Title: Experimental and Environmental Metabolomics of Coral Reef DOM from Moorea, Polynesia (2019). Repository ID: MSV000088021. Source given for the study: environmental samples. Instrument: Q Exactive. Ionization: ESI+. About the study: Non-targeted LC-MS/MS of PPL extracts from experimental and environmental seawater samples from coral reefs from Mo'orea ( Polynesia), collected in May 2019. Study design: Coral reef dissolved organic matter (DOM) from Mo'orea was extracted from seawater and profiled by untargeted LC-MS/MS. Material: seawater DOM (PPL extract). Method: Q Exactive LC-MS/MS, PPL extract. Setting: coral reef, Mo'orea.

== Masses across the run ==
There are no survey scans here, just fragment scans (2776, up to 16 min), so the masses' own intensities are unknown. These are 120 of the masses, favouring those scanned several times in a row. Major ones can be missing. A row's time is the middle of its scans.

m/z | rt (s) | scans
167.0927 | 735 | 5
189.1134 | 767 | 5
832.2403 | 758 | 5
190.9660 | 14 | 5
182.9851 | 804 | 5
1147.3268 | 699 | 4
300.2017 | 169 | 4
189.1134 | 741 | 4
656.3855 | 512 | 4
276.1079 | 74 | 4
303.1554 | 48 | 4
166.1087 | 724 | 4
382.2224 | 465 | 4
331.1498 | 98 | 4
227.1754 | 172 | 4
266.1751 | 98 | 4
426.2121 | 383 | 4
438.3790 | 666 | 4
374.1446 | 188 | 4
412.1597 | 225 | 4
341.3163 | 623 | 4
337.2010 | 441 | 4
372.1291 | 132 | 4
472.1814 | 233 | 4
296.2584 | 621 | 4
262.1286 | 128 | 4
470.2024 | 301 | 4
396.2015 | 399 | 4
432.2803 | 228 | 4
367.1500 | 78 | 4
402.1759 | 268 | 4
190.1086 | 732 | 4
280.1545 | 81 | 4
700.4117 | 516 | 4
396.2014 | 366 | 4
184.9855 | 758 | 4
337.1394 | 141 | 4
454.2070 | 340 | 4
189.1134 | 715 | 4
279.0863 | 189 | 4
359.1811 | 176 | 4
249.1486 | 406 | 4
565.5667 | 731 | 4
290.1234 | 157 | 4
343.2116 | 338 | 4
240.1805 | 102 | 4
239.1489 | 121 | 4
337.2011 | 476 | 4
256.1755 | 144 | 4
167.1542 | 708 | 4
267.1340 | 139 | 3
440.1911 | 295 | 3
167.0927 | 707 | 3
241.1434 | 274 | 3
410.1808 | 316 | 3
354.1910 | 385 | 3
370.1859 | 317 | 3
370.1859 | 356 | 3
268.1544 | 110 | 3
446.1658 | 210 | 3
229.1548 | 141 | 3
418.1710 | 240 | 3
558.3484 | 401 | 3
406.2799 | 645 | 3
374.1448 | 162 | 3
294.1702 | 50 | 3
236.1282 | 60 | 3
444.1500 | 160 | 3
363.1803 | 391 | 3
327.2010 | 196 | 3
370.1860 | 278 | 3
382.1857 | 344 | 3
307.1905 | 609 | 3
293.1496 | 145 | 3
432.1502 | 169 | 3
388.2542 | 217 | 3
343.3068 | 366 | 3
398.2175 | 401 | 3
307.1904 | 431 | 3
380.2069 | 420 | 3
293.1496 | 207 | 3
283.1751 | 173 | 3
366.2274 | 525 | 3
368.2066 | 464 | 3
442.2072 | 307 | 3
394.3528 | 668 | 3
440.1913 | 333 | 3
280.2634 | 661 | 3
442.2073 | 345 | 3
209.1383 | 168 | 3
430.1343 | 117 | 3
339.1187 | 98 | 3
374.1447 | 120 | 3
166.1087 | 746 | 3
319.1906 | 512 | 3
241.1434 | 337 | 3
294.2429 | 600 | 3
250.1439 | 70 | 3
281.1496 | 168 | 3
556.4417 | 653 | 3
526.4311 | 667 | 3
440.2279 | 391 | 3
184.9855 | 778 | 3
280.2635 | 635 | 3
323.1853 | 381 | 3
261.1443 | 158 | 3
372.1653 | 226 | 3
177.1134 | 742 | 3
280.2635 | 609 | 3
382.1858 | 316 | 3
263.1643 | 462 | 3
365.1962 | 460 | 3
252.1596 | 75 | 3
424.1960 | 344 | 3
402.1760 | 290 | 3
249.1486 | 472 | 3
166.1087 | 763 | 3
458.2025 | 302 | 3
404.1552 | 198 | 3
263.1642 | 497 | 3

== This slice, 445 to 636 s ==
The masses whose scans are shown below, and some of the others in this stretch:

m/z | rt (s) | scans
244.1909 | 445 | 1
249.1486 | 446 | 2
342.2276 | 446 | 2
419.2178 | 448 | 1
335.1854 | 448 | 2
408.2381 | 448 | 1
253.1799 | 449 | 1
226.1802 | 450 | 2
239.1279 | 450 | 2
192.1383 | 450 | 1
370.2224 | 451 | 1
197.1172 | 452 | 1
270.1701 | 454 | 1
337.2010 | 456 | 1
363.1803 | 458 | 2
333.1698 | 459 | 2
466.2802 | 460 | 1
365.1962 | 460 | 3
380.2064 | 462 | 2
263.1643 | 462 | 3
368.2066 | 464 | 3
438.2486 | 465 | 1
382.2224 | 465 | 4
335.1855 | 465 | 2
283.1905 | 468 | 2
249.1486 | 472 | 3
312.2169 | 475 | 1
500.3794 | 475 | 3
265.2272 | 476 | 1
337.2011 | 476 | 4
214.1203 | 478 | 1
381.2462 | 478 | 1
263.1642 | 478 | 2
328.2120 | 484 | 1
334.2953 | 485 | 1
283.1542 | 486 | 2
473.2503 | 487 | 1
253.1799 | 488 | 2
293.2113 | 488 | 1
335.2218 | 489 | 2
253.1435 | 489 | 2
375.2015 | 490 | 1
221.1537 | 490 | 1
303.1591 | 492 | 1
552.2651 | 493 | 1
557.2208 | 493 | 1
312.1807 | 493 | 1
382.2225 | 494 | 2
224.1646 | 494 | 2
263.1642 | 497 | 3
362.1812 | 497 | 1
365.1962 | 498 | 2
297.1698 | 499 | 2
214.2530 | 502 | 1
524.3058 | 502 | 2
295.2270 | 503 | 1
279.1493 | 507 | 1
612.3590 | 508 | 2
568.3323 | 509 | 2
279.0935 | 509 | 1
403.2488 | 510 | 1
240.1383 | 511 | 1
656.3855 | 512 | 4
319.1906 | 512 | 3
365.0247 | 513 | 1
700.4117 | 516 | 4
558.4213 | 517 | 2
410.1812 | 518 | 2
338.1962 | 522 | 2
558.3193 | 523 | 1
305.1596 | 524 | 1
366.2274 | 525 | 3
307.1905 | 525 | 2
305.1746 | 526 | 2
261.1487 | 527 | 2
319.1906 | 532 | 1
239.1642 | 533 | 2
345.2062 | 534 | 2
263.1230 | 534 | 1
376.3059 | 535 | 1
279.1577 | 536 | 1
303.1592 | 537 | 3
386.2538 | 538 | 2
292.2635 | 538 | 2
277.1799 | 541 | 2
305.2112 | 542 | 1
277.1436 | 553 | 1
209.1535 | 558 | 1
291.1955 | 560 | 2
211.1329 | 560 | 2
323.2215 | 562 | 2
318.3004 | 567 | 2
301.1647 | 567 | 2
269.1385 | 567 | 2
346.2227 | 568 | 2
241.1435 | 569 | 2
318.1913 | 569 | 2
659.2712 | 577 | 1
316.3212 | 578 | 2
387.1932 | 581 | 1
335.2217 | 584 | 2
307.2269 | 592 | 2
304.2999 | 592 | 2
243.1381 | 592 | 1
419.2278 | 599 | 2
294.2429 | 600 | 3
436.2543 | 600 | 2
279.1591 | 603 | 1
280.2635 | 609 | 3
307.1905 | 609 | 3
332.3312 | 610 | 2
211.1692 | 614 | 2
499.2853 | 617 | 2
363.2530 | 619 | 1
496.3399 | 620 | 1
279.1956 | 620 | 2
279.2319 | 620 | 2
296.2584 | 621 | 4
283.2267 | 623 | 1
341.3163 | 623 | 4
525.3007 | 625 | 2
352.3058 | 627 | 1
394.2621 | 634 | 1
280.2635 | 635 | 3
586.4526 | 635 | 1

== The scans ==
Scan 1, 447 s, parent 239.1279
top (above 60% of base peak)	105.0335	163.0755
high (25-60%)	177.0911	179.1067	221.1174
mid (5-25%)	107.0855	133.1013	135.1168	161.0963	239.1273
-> C13H19O4+; most likely C13H18O4 as [M+H]+. No structure assigned. Confidence 0.94.
Peak assignments:
  m/z 105.0335 C7H5O+
  m/z 107.0855 C8H11+
  m/z 133.1013 C10H13+
  m/z 135.1168 C10H15+
  m/z 161.0963 C11H13O+ (C2H6O3 lost)
  m/z 163.0755 C10H11O2+ (C3H8O2 lost)
  m/z 177.0911 C11H13O2+ (C2H6O2 lost)
  m/z 179.1067 C11H15O2+ (C2H4O2 lost)
  m/z 221.1174 C13H17O3+ (H2O lost)
  m/z 239.1273 precursor

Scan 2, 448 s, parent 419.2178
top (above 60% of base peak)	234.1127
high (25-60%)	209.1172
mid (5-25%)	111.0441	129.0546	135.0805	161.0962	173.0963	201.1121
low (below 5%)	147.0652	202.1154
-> C22H31N2O6+; most likely C22H27NO6 as [M+NH4]+. No structure assigned. Confidence 0.95.
Peak assignments:
  m/z 111.0441 C6H7O2+
  m/z 129.0546 C6H9O3+
  m/z 135.0805 C9H11O+
  m/z 147.0652 C6H11O4+
  m/z 161.0962 C11H13O+
  m/z 173.0963 C12H13O+
  m/z 201.1121 C10H17O4+
  m/z 209.1172 C12H17O3+
  m/z 234.1127 C13H16NO3+
Candidates for C22H27NO6 [M+NH4]+, with the chance of each:
  CC(C)(c1ccc(OCC(O)CO)cc1)c1ccc(OCC2CNC(=O)O2)cc1 (in silico): 0.19
  something else: 0.81

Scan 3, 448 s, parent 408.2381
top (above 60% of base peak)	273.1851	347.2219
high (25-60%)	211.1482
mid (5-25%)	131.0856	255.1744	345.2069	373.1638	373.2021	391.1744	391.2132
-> C22H34NO6+; most likely C22H30O6 as [M+NH4]+. No structure assigned. Confidence 0.98.
Peak assignments:
  m/z 131.0856 C10H11+
  m/z 211.1482 C16H19+
  m/z 255.1744 C18H23O+
  m/z 273.1851 C18H25O2+
  m/z 345.2069 C21H29O4+ (CH5NO2 lost)
  m/z 347.2219 C21H31O4+ (CH3NO2 lost)
  m/z 373.2021 C22H29O5+ (H2O + NH3 lost)

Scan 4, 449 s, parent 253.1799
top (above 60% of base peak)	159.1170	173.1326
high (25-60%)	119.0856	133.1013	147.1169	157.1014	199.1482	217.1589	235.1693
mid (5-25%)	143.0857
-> C15H25O3+; most likely C15H24O3 as [M+H]+. No structure assigned. Confidence 0.84.
Peak assignments:
  m/z 119.0856 C9H11+
  m/z 133.1013 C10H13+
  m/z 147.1169 C11H15+
  m/z 157.1014 C12H13+
  m/z 159.1170 C12H15+
  m/z 173.1326 C13H17+
  m/z 199.1482 C15H19+ (3 H2O lost)
  m/z 217.1589 C15H21O+ (2 H2O lost)
  m/z 235.1693 C15H23O2+ (H2O lost)

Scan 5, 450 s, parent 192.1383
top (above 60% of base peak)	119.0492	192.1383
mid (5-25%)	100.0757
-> C12H17NO, seen as [M+H]+; assigned to DEET, CCN(CC)C(=O)c1cccc(C)c1. Confidence 0.94.
Peak assignments:
  m/z 100.0757 C5H10NO+ (C7H8 lost)
  m/z 119.0492 C8H7O+ (C4H11N lost)
  m/z 192.1383 precursor
Candidates for C12H17NO [M+H]+, with the chance of each:
  DEET, CCN(CC)C(=O)c1cccc(C)c1: 0.94
  something else: 0.06

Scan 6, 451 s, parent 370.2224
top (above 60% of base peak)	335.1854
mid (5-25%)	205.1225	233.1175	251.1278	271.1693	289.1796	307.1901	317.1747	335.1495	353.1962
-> C19H32NO6+; most likely C19H28O6 as [M+NH4]+. No structure assigned. Confidence 0.95.
Peak assignments:
  m/z 205.1225 C13H17O2+
  m/z 251.1278 C14H19O4+
  m/z 271.1693 C18H23O2+
  m/z 289.1796 C18H25O3+
  m/z 307.1901 C18H27O4+ (CH5NO2 lost)
  m/z 317.1747 C19H25O4+ (2 H2O + NH3 lost)
  m/z 335.1854 C19H27O5+ (H2O + NH3 lost)
  m/z 353.1962 C19H29O6+ (NH3 lost)

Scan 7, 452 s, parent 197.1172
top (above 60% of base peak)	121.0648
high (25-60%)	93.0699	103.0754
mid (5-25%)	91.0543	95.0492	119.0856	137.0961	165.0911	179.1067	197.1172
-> The ion is C11H17O3+. Confidence 1.00.
Peak assignments:
  m/z 91.0543 C7H7+
  m/z 93.0699 C7H9+
  m/z 95.0492 C6H7O+
  m/z 103.0754 C5H11O2+ (C6H6O lost)
  m/z 119.0856 C9H11+ (C2H6O3 lost)
  m/z 121.0648 C8H9O+ (C3H8O2 lost)
  m/z 137.0961 C9H13O+ (C2H4O2 lost)
  m/z 165.0911 C10H13O2+ (CH4O lost)
  m/z 179.1067 C11H15O2+ (H2O lost)
  m/z 197.1172 precursor

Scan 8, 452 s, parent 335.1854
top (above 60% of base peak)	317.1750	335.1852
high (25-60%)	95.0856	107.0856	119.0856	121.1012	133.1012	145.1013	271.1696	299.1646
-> Elutes with scan 6, and together they fit one molecule, C19H28O6, as [M+NH4]+ there and [M+H-H2O]+ here. So this ion is probably C19H27O5+.
Peak assignments:
  m/z 95.0856 C7H11+
  m/z 107.0856 C8H11+
  m/z 119.0856 C9H11+
  m/z 121.1012 C9H13+
  m/z 133.1012 C10H13+
  m/z 145.1013 C11H13+
  m/z 271.1696 C18H23O2+ (CH2O2 + H2O lost)
  m/z 299.1646 C19H23O3+ (2 H2O lost)
  m/z 317.1750 C19H25O4+ (H2O lost)
  m/z 335.1852 precursor

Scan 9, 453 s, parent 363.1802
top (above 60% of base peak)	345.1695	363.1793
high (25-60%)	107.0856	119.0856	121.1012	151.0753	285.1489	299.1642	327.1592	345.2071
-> C20H27O6+; most likely C20H26O6 as [M+H]+. No structure assigned. Confidence 0.92.
Peak assignments:
  m/z 107.0856 C8H11+
  m/z 119.0856 C9H11+
  m/z 121.1012 C9H13+
  m/z 151.0753 C9H11O2+
  m/z 285.1489 C18H21O3+ (C2H6O3 lost)
  m/z 299.1642 C19H23O3+ (CH2O2 + H2O lost)
  m/z 327.1592 C20H23O4+ (2 H2O lost)
  m/z 345.1695 C20H25O5+ (H2O lost)
  m/z 363.1793 precursor

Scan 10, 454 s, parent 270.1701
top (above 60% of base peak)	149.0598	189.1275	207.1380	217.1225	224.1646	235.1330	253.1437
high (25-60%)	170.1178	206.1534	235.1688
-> The ion is C14H24NO4+. Confidence 1.00.
Peak assignments:
  m/z 170.1178 C9H16NO2+
  m/z 189.1275 C13H17O+
  m/z 206.1534 C13H20NO+ (CH2O2 + H2O lost)
  m/z 207.1380 C13H19O2+ (CH5NO2 lost)
  m/z 217.1225 C14H17O2+ (2 H2O + NH3 lost)
  m/z 224.1646 C13H22NO2+ (CH2O2 lost)
  m/z 235.1330 C14H19O3+ (H2O + NH3 lost)
  m/z 253.1437 C14H21O4+ (NH3 lost)

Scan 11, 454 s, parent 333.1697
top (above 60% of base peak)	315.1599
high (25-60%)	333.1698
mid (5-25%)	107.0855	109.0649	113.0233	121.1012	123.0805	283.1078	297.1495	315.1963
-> The ion is C19H25O5+. Confidence 1.00.
Peak assignments:
  m/z 107.0855 C8H11+
  m/z 109.0649 C7H9O+
  m/z 113.0233 C5H5O3+
  m/z 121.1012 C9H13+
  m/z 123.0805 C8H11O+
  m/z 297.1495 C19H21O3+ (2 H2O lost)
  m/z 315.1599 C19H23O4+ (H2O lost)
  m/z 333.1698 precursor

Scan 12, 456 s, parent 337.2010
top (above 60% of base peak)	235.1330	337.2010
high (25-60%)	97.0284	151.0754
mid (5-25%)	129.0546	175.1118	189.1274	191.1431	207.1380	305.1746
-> C19H29O5+; most likely C19H28O5 as [M+H]+. No structure assigned. Confidence 0.83.
Peak assignments:
  m/z 97.0284 C5H5O2+
  m/z 129.0546 C6H9O3+
  m/z 151.0754 C9H11O2+
  m/z 175.1118 C12H15O+
  m/z 189.1274 C13H17O+
  m/z 191.1431 C13H19O+
  m/z 207.1380 C13H19O2+
  m/z 235.1330 C14H19O3+
  m/z 305.1746 C18H25O4+ (CH4O lost)
  m/z 337.2010 precursor

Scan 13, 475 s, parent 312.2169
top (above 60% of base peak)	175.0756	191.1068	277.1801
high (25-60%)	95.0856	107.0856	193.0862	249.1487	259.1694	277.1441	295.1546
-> The ion is C17H30NO4+. Confidence 1.00.
Peak assignments:
  m/z 95.0856 C7H11+
  m/z 107.0856 C8H11+
  m/z 249.1487 C15H21O3+
  m/z 259.1694 C17H23O2+ (2 H2O + NH3 lost)
  m/z 277.1801 C17H25O3+ (H2O + NH3 lost)

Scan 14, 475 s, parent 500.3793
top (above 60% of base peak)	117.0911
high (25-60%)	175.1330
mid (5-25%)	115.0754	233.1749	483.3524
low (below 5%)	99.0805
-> Likely PPG (8), CC(O)COC(C)COC(C)COC(C)COC(C)COC(C)COC(C)COC(C)CO (C24H50O9, [M+NH4]+). Confidence 0.77. Likely class: Organooxygen compounds.
Peak assignments:
  m/z 99.0805 C6H11O+
  m/z 115.0754 C6H11O2+
  m/z 117.0911 C6H13O2+
  m/z 175.1330 C9H19O3+
  m/z 233.1749 C12H25O4+
  m/z 483.3524 C24H51O9+ (NH3 lost)
Candidates for C24H50O9 [M+NH4]+, with the chance of each:
  PPG (8), CC(O)COC(C)COC(C)COC(C)COC(C)COC(C)COC(C)COC(C)CO: 0.77
  OCCCOCCCOCCCOCCCOCCCOCCCOCCCOCCCO: 0.05
  CC(O)COC(C)COC(C)COC(C)COCC(C)OCC(C)OCC(C)OCC(C)O: 0.04
  something else: 0.14

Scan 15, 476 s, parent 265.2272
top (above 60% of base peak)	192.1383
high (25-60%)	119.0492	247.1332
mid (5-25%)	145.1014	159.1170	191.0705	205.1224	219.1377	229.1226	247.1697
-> Tentative composition C16H29N2O+. This spectrum alone may not be enough to confirm it. Confidence 0.68.
Peak assignments:
  m/z 119.0492 C8H7O+
  m/z 145.1014 C11H13+
  m/z 192.1383 C12H18NO+ (C4H11N lost)

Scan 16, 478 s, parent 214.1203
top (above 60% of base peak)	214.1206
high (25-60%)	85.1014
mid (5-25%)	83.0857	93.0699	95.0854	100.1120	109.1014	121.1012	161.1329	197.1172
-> Tentative composition C12H17NNaO+. A better scan would help confirm this. Confidence 0.79.
Peak assignments:
  m/z 83.0857 C6H11+
  m/z 85.1014 C6H13+
  m/z 93.0699 C7H9+
  m/z 95.0854 C7H11+
  m/z 100.1120 C6H14N+
  m/z 109.1014 C8H13+
  m/z 121.1012 C9H13+ (C3H4NNaO lost)
  m/z 161.1329 C12H17+ (NNaO lost)
  m/z 197.1172 C12H16NNa+•
  m/z 214.1206 precursor

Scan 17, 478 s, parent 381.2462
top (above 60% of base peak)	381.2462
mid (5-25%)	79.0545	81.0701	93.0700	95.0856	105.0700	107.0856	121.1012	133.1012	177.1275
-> Small ions: 133.1012 C10H13+, 121.1012 C9H13+, 107.0856 C8H11+, 105.0700 C8H9+, 95.0856 C7H11+, 93.0700 C7H9+, 81.0701 C6H9+, 79.0545 C6H7+. Candidate ion formulas, none certain: C22H37O3S+ 0.33. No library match.

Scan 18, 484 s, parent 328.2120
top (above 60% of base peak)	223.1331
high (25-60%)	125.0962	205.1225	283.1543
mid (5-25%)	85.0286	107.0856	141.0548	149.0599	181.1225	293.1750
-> C17H30NO5+; most likely C17H26O5 as [M+NH4]+. No structure assigned. Confidence 0.85.
Peak assignments:
  m/z 85.0286 C4H5O2+
  m/z 107.0856 C8H11+
  m/z 125.0962 C8H13O+
  m/z 141.0548 C7H9O3+
  m/z 149.0599 C9H9O2+
  m/z 181.1225 C11H17O2+
  m/z 223.1331 C13H19O3+
  m/z 283.1543 C15H23O5+ (C2H7N lost)
  m/z 293.1750 C17H25O4+ (H2O + NH3 lost)

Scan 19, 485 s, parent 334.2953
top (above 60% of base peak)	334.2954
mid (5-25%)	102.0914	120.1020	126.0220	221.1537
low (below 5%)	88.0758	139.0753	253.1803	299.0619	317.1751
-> Tentative composition C18H40NO4+. Confidence 0.79.
Peak assignments:
  m/z 88.0758 C4H10NO+
  m/z 102.0914 C5H12NO+
  m/z 120.1020 C5H14NO2+
  m/z 139.0753 C8H11O2+
  m/z 334.2954 precursor
Candidates for C18H40NO4 [M]+, with the chance of each:
  CCCCCCCCCCOCC(O)C[N+](C)(CCO)CCO: 0.12
  something else: 0.88

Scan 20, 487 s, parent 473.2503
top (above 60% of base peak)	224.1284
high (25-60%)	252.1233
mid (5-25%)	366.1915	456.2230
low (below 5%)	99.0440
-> Precursor loses NH3 to 456.2230. Candidate ion formulas, none certain: C23H41N2O4S2+ 0.56; C22H37N2O9+ 0.42. If C23H41N2O4S2+: assigned ions: 456.2230 C23H38NO4S2+, 366.1915 C20H32NOS2+, 252.1233 C13H18NO4+, 224.1284 C12H18NO3+, 99.0440 C5H7O2+. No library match.

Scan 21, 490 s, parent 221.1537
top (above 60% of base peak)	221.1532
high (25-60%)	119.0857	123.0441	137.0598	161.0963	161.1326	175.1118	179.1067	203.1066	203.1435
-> The ion is C14H21O2+. Confidence 1.00.
Peak assignments:
  m/z 119.0857 C9H11+
  m/z 123.0441 C7H7O2+ (C7H14 lost)
  m/z 137.0598 C8H9O2+ (C6H12 lost)
  m/z 161.0963 C11H13O+ (C3H8O lost)
  m/z 161.1326 C12H17+ (C2H4O2 lost)
  m/z 175.1118 C12H15O+ (C2H6O lost)
  m/z 179.1067 C11H15O2+ (C3H6 lost)
  m/z 203.1435 C14H19O+ (H2O lost)
  m/z 221.1532 precursor

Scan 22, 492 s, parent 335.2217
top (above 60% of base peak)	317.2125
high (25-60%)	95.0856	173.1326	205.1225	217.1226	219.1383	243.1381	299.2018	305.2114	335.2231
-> C20H31O4+; most likely C20H30O4 as [M+H]+. No structure assigned. Confidence 0.82.
Peak assignments:
  m/z 95.0856 C7H11+
  m/z 173.1326 C13H17+
  m/z 205.1225 C13H17O2+
  m/z 217.1226 C14H17O2+
  m/z 219.1383 C14H19O2+
  m/z 305.2114 C19H29O3+ (CH2O lost)
  m/z 335.2231 precursor

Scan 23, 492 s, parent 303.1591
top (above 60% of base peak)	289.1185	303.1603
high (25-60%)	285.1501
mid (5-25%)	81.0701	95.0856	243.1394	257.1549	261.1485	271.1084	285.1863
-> Probably not a sample metabolite as such: calcium adduct ion, CaC12H27N2O4+. Confidence 0.53.

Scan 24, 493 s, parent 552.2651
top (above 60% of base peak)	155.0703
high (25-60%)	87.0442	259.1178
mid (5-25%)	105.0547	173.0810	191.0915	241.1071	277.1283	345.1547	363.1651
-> Likely CC(O)CC(=O)OC(C)CC(=O)OC(C)CC(=O)OC(C)CC(=O)OC(C)CC(=O)OC(C)CC(=O)O (C24H38O13, [M+NH4]+). Confidence 0.76.
Peak assignments:
  m/z 87.0442 C4H7O2+
  m/z 105.0547 C4H9O3+
  m/z 155.0703 C8H11O3+
  m/z 173.0810 C8H13O4+
  m/z 191.0915 C8H15O5+
  m/z 241.1071 C12H17O5+
  m/z 259.1178 C12H19O6+
  m/z 277.1283 C12H21O7+
  m/z 345.1547 C16H25O8+
  m/z 363.1651 C16H27O9+
Candidates for C24H38O13 [M+NH4]+, with the chance of each:
  CC(O)CC(=O)OC(C)CC(=O)OC(C)CC(=O)OC(C)CC(=O)OC(C)CC(=O)OC(C)CC(=O)O: 0.76
  something else: 0.24

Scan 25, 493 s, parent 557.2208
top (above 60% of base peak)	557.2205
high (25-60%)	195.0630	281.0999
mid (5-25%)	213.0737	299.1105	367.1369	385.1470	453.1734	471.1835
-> Appears at about the same time as scan 24, and together they fit one molecule, C24H38O13, as [M+NH4]+ there and [M+Na]+ here. Likely CC(O)CC(=O)OC(C)CC(=O)OC(C)CC(=O)OC(C)CC(=O)OC(C)CC(=O)OC(C)CC(=O)O (C24H38O13, [M+Na]+). Confidence 0.79. Likely class: Carboxylic acids and derivatives.
Peak assignments:
  m/z 195.0630 C8H12NaO4+
  m/z 213.0737 C8H14NaO5+
  m/z 281.0999 C12H18NaO6+
  m/z 299.1105 C12H20NaO7+
  m/z 367.1369 C16H24NaO8+
  m/z 385.1470 C16H26NaO9+
  m/z 453.1734 C20H30NaO10+
  m/z 471.1835 C20H32NaO11+ (C4H6O2 lost)
  m/z 557.2205 precursor
Candidates for C24H38O13 [M+Na]+, with the chance of each:
  CC(O)CC(=O)OC(C)CC(=O)OC(C)CC(=O)OC(C)CC(=O)OC(C)CC(=O)OC(C)CC(=O)O: 0.79
  something else: 0.21

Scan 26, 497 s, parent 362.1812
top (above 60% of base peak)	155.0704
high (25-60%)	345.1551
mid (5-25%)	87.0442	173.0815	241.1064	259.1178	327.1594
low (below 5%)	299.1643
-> [M+NH4]+ of C16H24O8; best candidate, uncertain: CC1CC(=O)OC(C)CC(=O)OC(C)CC(=O)OC(C)CC(=O)O1. Confidence 0.52.
Peak assignments:
  m/z 87.0442 C4H7O2+
  m/z 155.0704 C8H11O3+
  m/z 173.0815 C8H13O4+
  m/z 241.1064 C12H17O5+
  m/z 259.1178 C12H19O6+
  m/z 345.1551 C16H25O8+ (NH3 lost)
Candidates for C16H24O8 [M+NH4]+, with the chance of each:
  CC1CC(=O)OC(C)CC(=O)OC(C)CC(=O)OC(C)CC(=O)O1: 0.52
  something else: 0.48

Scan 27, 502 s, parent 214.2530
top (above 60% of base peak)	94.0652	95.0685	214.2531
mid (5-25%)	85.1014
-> The ion is C14H32N+.

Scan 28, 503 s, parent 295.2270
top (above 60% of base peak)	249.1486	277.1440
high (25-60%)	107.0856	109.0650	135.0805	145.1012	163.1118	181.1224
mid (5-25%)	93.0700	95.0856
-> Tentative composition C18H31O3+. Confidence 0.84.
Peak assignments:
  m/z 93.0700 C7H9+
  m/z 95.0856 C7H11+
  m/z 107.0856 C8H11+
  m/z 109.0650 C7H9O+
  m/z 135.0805 C9H11O+
  m/z 145.1012 C11H13+
  m/z 163.1118 C11H15O+
  m/z 181.1224 C11H17O2+

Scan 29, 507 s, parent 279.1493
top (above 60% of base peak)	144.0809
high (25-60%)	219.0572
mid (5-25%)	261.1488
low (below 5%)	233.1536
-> [M+H]+ of C18H18N2O; best candidate, uncertain: N-[2-(1H-indol-3-yl)ethyl]-2-phenylacetamide, O=C(Cc1ccccc1)NCCc1c[nH]c2ccccc12. Confidence 0.61.
Peak assignments:
  m/z 144.0809 C10H10N+
Candidates for C18H18N2O [M+H]+, with the chance of each:
  N-[2-(1H-indol-3-yl)ethyl]-2-phenylacetamide, O=C(Cc1ccccc1)NCCc1c[nH]c2ccccc12: 0.61
  something else: 0.39

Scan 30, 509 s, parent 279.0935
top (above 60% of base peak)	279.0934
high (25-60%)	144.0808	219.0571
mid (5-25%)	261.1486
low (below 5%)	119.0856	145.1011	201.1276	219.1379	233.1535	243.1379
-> Tentative composition C18H16OP+.

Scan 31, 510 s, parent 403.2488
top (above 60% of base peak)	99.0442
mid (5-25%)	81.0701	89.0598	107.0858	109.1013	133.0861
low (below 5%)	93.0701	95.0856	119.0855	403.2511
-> Small ions: 133.0861 C6H13O3+, 109.1013 C8H13+, 107.0858 C8H11+, 99.0442 C5H7O2+, 89.0598 C4H9O2+, 81.0701 C6H9+. Commonly read as 89.0598 (polyethylene glycol unit), though other structures fit. Candidate ion formulas, none certain: C24H35O5+ 0.43. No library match.

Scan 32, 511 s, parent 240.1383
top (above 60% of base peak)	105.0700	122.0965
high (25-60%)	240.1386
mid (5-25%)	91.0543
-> Likely 2-phenyl-N-(2-phenylethyl)acetamide, O=C(Cc1ccccc1)NCCc1ccccc1 (C16H17NO, [M+H]+). Confidence 0.72.
Peak assignments:
  m/z 91.0543 C7H7+ benzyl/tropylium
  m/z 105.0700 C8H9+
  m/z 122.0965 C8H12N+
  m/z 240.1386 precursor
Candidates for C16H17NO [M+H]+, with the chance of each:
  2-phenyl-N-(2-phenylethyl)acetamide, O=C(Cc1ccccc1)NCCc1ccccc1: 0.72
  something else: 0.28

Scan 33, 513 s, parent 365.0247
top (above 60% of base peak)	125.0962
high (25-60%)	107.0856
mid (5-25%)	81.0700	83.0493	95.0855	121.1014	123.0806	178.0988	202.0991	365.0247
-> Small ions: 125.0962 C8H13O+, 123.0806 C8H11O+, 121.1014 C9H13+, 107.0856 C8H11+, 95.0855 C7H11+, 83.0493 C5H7O+, 81.0700 C6H9+. Candidate ion formulas, none certain: C14H14BrN4O3+ 0.11; C17H14ClO5S+ 0.10. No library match.

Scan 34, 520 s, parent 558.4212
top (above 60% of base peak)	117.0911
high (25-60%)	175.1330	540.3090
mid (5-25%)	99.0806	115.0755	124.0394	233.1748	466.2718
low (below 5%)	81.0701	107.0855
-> [M+NH4]+ of C27H56O10; probably PPG (9), CC(O)COC(C)COC(C)COC(C)COC(C)COC(C)COC(C)COC(C)COC(C)CO or a near isomer. Confidence 0.82.
Peak assignments:
  m/z 81.0701 C6H9+
  m/z 99.0806 C6H11O+
  m/z 107.0855 C8H11+
  m/z 115.0755 C6H11O2+
  m/z 117.0911 C6H13O2+
  m/z 175.1330 C9H19O3+
  m/z 233.1748 C12H25O4+
Candidates for C27H56O10 [M+NH4]+, with the chance of each:
  PPG (9), CC(O)COC(C)COC(C)COC(C)COC(C)COC(C)COC(C)COC(C)COC(C)CO: 0.37
  something else: 0.63

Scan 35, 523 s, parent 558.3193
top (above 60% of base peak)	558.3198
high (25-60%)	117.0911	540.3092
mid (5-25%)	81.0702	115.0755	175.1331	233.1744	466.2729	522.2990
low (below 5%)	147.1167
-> Precursor loses H2O to 540.3092, 2 H2O to 522.2990. Candidate ion formulas, none certain: C28H49NO8P+ 0.75; C33H45NNaO5+ 0.19. Top candidate: [M+H]+ of C28H48NO8P. If C28H49NO8P+: assigned product ions: 540.3092 C28H47NO7P+, 522.2990 C28H45NO6P+, 466.2729 C25H41NO5P+, 233.1744 C12H25O4+, 175.1331 C9H19O3+, 147.1167 C11H15+, 117.0911 C6H13O2+, 115.0755 C6H11O2+, 81.0702 C6H9+. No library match.

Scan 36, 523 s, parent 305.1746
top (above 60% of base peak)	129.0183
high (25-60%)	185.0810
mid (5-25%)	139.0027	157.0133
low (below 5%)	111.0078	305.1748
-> The ion is C18H25O4+. A better scan would help confirm this. Confidence 0.98.
Peak assignments:
  m/z 111.0078 C5H3O3+
  m/z 129.0183 C5H5O4+
  m/z 185.0810 C9H13O4+
  m/z 305.1748 precursor

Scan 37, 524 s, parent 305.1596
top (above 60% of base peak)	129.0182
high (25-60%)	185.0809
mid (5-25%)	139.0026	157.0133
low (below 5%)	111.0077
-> [M+H]+ of C14H24O7; a weak lead is 1,3-Dibutyl citrate, CCCCOC(=O)CC(O)(CC(=O)OCCCC)C(=O)O or something close to it. Confidence 0.51. Likely class: Carboxylic acids and derivatives.
Peak assignments:
  m/z 111.0077 C5H3O3+
  m/z 129.0182 C5H5O4+
  m/z 157.0133 C6H5O5+
  m/z 185.0809 C9H13O4+

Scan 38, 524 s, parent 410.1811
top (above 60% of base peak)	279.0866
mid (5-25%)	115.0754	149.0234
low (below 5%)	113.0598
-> C20H28NO8+; most likely C20H24O8 as [M+NH4]+. No structure assigned. Confidence 0.83.
Peak assignments:
  m/z 113.0598 C6H9O2+
  m/z 115.0754 C6H11O2+
  m/z 149.0234 C8H5O3+
  m/z 279.0866 C14H15O6+

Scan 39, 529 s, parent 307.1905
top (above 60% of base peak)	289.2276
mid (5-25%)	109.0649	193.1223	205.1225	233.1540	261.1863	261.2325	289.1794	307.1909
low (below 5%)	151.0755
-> The ion is C18H27O4+. Much of the strong signal is not assigned to this ion.

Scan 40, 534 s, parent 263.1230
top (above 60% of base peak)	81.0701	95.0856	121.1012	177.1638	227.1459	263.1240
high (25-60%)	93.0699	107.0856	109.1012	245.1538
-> Precursor loses HCl to 227.1459. Small ions: 121.1012 C9H13+, 109.1012 C8H13+, 107.0856 C8H11+, 95.0856 C7H11+, 93.0699 C7H9+, 81.0701 C6H9+. No formula scored well. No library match.

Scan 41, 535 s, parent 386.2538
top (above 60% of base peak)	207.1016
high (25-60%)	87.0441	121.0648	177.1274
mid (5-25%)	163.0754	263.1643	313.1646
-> Likely Cc1cc(CCC(=O)OCCOCCOCCO)cc(C(C)(C)C)c1O (C20H32O6, [M+NH4]+). Confidence 0.80.
Peak assignments:
  m/z 87.0441 C4H7O2+
  m/z 121.0648 C8H9O+
  m/z 163.0754 C10H11O2+
  m/z 177.1274 C12H17O+
  m/z 207.1016 C12H15O3+
  m/z 313.1646 C16H25O6+ (C4H11N lost)
Candidates for C20H32O6 [M+NH4]+, with the chance of each:
  Cc1cc(CCC(=O)OCCOCCOCCO)cc(C(C)(C)C)c1O: 0.80
  something else: 0.20

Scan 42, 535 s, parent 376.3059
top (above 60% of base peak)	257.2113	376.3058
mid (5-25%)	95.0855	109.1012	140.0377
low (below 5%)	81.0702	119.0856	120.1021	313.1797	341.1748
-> Tentative composition C20H42NO5+. A better scan would help confirm this. Confidence 0.68.
Peak assignments:
  m/z 81.0702 C6H9+
  m/z 95.0855 C7H11+
  m/z 109.1012 C8H13+
  m/z 119.0856 C9H11+
  m/z 257.2113 C15H29O3+
  m/z 376.3058 precursor

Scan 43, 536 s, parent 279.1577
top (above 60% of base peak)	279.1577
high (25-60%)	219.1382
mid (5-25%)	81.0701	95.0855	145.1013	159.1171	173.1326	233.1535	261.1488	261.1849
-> C16H23O4+; most likely C16H22O4 as [M+H]+. No structure assigned. Confidence 0.89.
Peak assignments:
  m/z 81.0701 C6H9+
  m/z 95.0855 C7H11+
  m/z 145.1013 C11H13+
  m/z 159.1171 C12H15+
  m/z 173.1326 C13H17+
  m/z 219.1382 C14H19O2+ (C2H4O2 lost)
  m/z 233.1535 C15H21O2+ (CH2O2 lost)
  m/z 261.1488 C16H21O3+ (H2O lost)
  m/z 279.1577 precursor

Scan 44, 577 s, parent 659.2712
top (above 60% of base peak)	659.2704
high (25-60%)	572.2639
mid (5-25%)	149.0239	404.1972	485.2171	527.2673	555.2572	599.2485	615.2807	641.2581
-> Tentative composition C35H39N4O9+. Confidence 0.82.
Peak assignments:
  m/z 149.0239 C8H5O3+
  m/z 404.1972 C24H26N3O3+
  m/z 572.2639 C34H38NO7+ (CHN3O2 lost)
  m/z 599.2485 C33H35N4O7+ (C2H4O2 lost)
  m/z 615.2807 C34H39N4O7+ (CO2 lost)
  m/z 659.2704 precursor

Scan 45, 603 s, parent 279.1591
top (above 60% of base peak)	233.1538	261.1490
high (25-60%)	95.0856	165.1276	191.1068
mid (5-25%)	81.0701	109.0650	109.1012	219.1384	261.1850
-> Tentative composition C14H24NaO4+. Confidence 0.74.
Peak assignments:
  m/z 81.0701 C6H9+
  m/z 95.0856 C7H11+
  m/z 109.0650 C7H9O+
  m/z 109.1012 C8H13+
  m/z 165.1276 C11H17O+
  m/z 191.1068 C12H15O2+
  m/z 219.1384 C14H19O2+

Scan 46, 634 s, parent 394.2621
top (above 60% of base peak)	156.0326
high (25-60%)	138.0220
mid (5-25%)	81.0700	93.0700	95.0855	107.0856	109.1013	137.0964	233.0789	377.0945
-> Tentative composition C19H40NO5S+. Confidence 0.59.
Peak assignments:
  m/z 81.0700 C6H9+
  m/z 93.0700 C7H9+
  m/z 95.0855 C7H11+
  m/z 107.0856 C8H11+
  m/z 109.1013 C8H13+
  m/z 137.0964 C9H13O+
  m/z 138.0220 C3H8NO3S+
  m/z 156.0326 C3H10NO4S+

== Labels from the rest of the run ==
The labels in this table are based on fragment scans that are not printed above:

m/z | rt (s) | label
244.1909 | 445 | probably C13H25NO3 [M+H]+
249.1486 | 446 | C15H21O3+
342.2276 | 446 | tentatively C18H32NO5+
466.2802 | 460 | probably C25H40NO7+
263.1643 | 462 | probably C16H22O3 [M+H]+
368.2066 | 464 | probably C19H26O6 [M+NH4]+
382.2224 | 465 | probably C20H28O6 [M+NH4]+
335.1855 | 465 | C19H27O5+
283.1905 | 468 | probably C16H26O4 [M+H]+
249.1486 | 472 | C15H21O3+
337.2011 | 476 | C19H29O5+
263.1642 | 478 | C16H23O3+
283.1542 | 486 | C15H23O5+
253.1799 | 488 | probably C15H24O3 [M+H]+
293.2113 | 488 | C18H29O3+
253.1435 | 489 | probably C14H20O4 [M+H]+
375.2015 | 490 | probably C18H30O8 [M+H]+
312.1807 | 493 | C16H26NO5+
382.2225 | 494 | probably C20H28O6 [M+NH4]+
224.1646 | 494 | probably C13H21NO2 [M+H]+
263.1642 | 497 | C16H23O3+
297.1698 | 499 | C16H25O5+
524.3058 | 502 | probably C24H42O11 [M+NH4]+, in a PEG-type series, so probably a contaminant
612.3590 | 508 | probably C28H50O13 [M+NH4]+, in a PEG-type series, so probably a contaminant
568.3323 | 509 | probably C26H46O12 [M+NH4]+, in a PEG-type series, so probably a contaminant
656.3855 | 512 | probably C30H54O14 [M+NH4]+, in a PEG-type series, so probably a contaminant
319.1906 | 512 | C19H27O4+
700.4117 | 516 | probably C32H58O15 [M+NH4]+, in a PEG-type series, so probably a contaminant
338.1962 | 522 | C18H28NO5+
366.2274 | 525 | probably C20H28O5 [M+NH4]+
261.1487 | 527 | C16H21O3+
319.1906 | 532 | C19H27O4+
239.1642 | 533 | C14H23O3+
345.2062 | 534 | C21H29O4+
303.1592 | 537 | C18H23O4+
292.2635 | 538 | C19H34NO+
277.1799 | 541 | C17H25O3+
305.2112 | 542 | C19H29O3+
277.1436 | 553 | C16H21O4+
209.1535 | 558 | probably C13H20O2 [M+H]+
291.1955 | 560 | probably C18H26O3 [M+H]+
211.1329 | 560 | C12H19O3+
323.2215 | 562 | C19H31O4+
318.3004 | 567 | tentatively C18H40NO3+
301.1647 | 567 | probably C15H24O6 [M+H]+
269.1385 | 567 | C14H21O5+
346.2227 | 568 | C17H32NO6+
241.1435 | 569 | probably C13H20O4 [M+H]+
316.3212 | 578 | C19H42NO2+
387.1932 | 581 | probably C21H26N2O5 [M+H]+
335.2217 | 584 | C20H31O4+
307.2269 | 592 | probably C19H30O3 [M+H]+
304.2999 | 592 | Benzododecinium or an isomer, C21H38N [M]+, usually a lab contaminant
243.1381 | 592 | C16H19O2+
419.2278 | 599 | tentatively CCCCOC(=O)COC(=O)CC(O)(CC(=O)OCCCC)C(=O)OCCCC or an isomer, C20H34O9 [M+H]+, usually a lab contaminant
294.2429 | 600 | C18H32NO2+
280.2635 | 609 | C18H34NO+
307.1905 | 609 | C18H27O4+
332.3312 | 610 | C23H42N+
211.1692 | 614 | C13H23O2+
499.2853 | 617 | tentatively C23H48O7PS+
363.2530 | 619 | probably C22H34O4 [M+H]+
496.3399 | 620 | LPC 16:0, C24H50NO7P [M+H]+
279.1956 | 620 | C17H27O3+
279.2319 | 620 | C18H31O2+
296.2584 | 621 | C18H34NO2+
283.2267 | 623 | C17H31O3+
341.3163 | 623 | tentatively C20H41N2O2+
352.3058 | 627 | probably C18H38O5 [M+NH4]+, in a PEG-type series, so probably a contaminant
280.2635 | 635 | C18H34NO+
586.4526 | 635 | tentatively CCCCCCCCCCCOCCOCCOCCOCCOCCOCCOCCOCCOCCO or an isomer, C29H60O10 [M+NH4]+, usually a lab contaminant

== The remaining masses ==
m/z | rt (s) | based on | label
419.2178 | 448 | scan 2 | probably C22H27NO6 [M+NH4]+
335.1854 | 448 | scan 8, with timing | probably [M+H-H2O]+ of the molecule that gives 370.2224 (C19H28O6)
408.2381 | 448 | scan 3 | probably C22H30O6 [M+NH4]+
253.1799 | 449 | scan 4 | probably C15H24O3 [M+H]+
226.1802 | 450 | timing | probably [M+H-H2O]+ of the molecule that gives 244.1909 (C13H25NO3)
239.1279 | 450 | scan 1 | probably C13H18O4 [M+H]+
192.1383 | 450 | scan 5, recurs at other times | DEET, C12H17NO [M+H]+ (perhaps background, or a peak's tail)
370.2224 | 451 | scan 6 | probably C19H28O6 [M+NH4]+
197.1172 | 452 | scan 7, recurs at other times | C11H17O3+ (perhaps background, or a peak's tail)
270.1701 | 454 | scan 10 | C14H24NO4+
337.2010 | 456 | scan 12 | probably C19H28O5 [M+H]+
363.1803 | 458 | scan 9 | probably C20H26O6 [M+H]+
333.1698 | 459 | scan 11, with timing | probably [M+H-H2O]+ of the molecule that gives 368.2066 (C19H26O6)
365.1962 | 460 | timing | probably [M+H]+ of the molecule that gives 382.2224 (C20H28O6)
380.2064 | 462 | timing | probably [M+NH4]+ of the molecule that gives 363.1803 (C20H26O6)
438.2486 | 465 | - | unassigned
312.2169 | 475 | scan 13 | C17H30NO4+
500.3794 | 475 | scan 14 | likely PPG (8), C24H50O9 [M+NH4]+, usually a lab contaminant
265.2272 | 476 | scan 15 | tentatively C16H29N2O+
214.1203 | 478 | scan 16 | tentatively C12H17NNaO+
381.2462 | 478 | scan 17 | unassigned
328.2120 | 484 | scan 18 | probably C17H26O5 [M+NH4]+
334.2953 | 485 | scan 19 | tentatively C18H40NO4+
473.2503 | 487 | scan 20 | unassigned
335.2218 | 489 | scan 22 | probably C20H30O4 [M+H]+
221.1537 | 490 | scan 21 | C14H21O2+
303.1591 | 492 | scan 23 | probably a calcium adduct ion
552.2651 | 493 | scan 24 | likely CC(O)CC(=O)OC(C)CC(=O)OC(C)CC(=O)OC(C)CC(=O)OC(C)CC(=O)OC(C)CC(=O)O, C24H38O13 [M+NH4]+, usually a lab contaminant
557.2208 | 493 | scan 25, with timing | probably [M+Na]+ of the molecule that gives 552.2651 (C24H38O13), usually a lab contaminant
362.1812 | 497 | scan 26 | tentatively CC1CC(=O)OC(C)CC(=O)OC(C)CC(=O)OC(C)CC(=O)O1, C16H24O8 [M+NH4]+
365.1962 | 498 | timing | probably [M+H]+ of the molecule that gives 382.2225 (C20H28O6)
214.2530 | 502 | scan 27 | probably C14H32N+
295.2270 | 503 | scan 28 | tentatively C18H31O3+
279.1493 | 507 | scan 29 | tentatively N-[2-(1H-indol-3-yl)ethyl]-2-phenylacetamide, C18H18N2O [M+H]+
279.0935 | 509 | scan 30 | tentatively C18H16OP+
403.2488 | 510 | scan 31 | unassigned
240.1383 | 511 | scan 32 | likely 2-phenyl-N-(2-phenylethyl)acetamide, C16H17NO [M+H]+
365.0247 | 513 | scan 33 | unassigned
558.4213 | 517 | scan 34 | likely PPG (9) or an isomer, C27H56O10 [M+NH4]+, usually a lab contaminant
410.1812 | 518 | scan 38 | probably C20H24O8 [M+NH4]+
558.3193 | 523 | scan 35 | unassigned
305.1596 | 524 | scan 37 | tentatively 1,3-Dibutyl citrate or an isomer, C14H24O7 [M+H]+, usually a lab contaminant
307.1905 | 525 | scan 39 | probably C18H27O4+ (the spectrum may be mixed)
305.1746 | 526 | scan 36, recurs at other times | probably C18H25O4+ (perhaps background, or a peak's tail)
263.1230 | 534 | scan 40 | unassigned
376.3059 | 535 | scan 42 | tentatively C20H42NO5+
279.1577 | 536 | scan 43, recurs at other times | probably C16H22O4 [M+H]+ (perhaps background, or a peak's tail)
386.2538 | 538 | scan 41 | likely Cc1cc(CCC(=O)OCCOCCOCCO)cc(C(C)(C)C)c1O, C20H32O6 [M+NH4]+, usually a lab contaminant
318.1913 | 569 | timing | probably [M+NH4]+ of the molecule that gives 301.1647 (C15H24O6)
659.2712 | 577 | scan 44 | tentatively C35H39N4O9+
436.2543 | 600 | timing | probably [M+NH4]+ of the molecule that gives 419.2278 (C20H34O9), usually a lab contaminant
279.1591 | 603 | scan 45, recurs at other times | tentatively C14H24NaO4+ (perhaps background, or a peak's tail)
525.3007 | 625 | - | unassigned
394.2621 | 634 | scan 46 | tentatively C19H40NO5S+

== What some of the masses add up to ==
- At 445 s, 2 masses probably come from one molecule, C13H25NO3: 244.1909 [M+H]+ and 226.1802 [M+H-H2O]+.
- At 451 s, 2 masses probably come from one molecule, C19H28O6: 370.2224 [M+NH4]+ and 335.1854 [M+H-H2O]+.
- At 458 s, 2 masses probably come from one molecule, C20H26O6: 363.1803 [M+H]+ and 380.2064 [M+NH4]+.
- At 464 s, 2 masses probably come from one molecule, C19H26O6: 368.2066 [M+NH4]+ and 333.1698 [M+H-H2O]+.
- At 465 s, 2 masses probably come from one molecule, C20H28O6: 382.2224 [M+NH4]+ and 365.1962 [M+H]+.
- At 493 s, 2 masses probably come from one molecule, likely CC(O)CC(=O)OC(C)CC(=O)OC(C)CC(=O)OC(C)CC(=O)OC(C)CC(=O)OC(C)CC(=O)O (C24H38O13), usually a lab contaminant: 552.2651 [M+NH4]+ and 557.2208 [M+Na]+.
- At 494 s, 2 masses probably come from one molecule, C20H28O6: 382.2225 [M+NH4]+ and 365.1962 [M+H]+.
- At 567 s, 2 masses probably come from one molecule, C15H24O6: 301.1647 [M+H]+ and 318.1913 [M+NH4]+.
- At 599 s, 2 masses probably come from one molecule, tentatively CCCCOC(=O)COC(=O)CC(O)(CC(=O)OCCCC)C(=O)OCCCC or an isomer (C20H34O9), usually a lab contaminant: 419.2278 [M+H]+ and 436.2543 [M+NH4]+.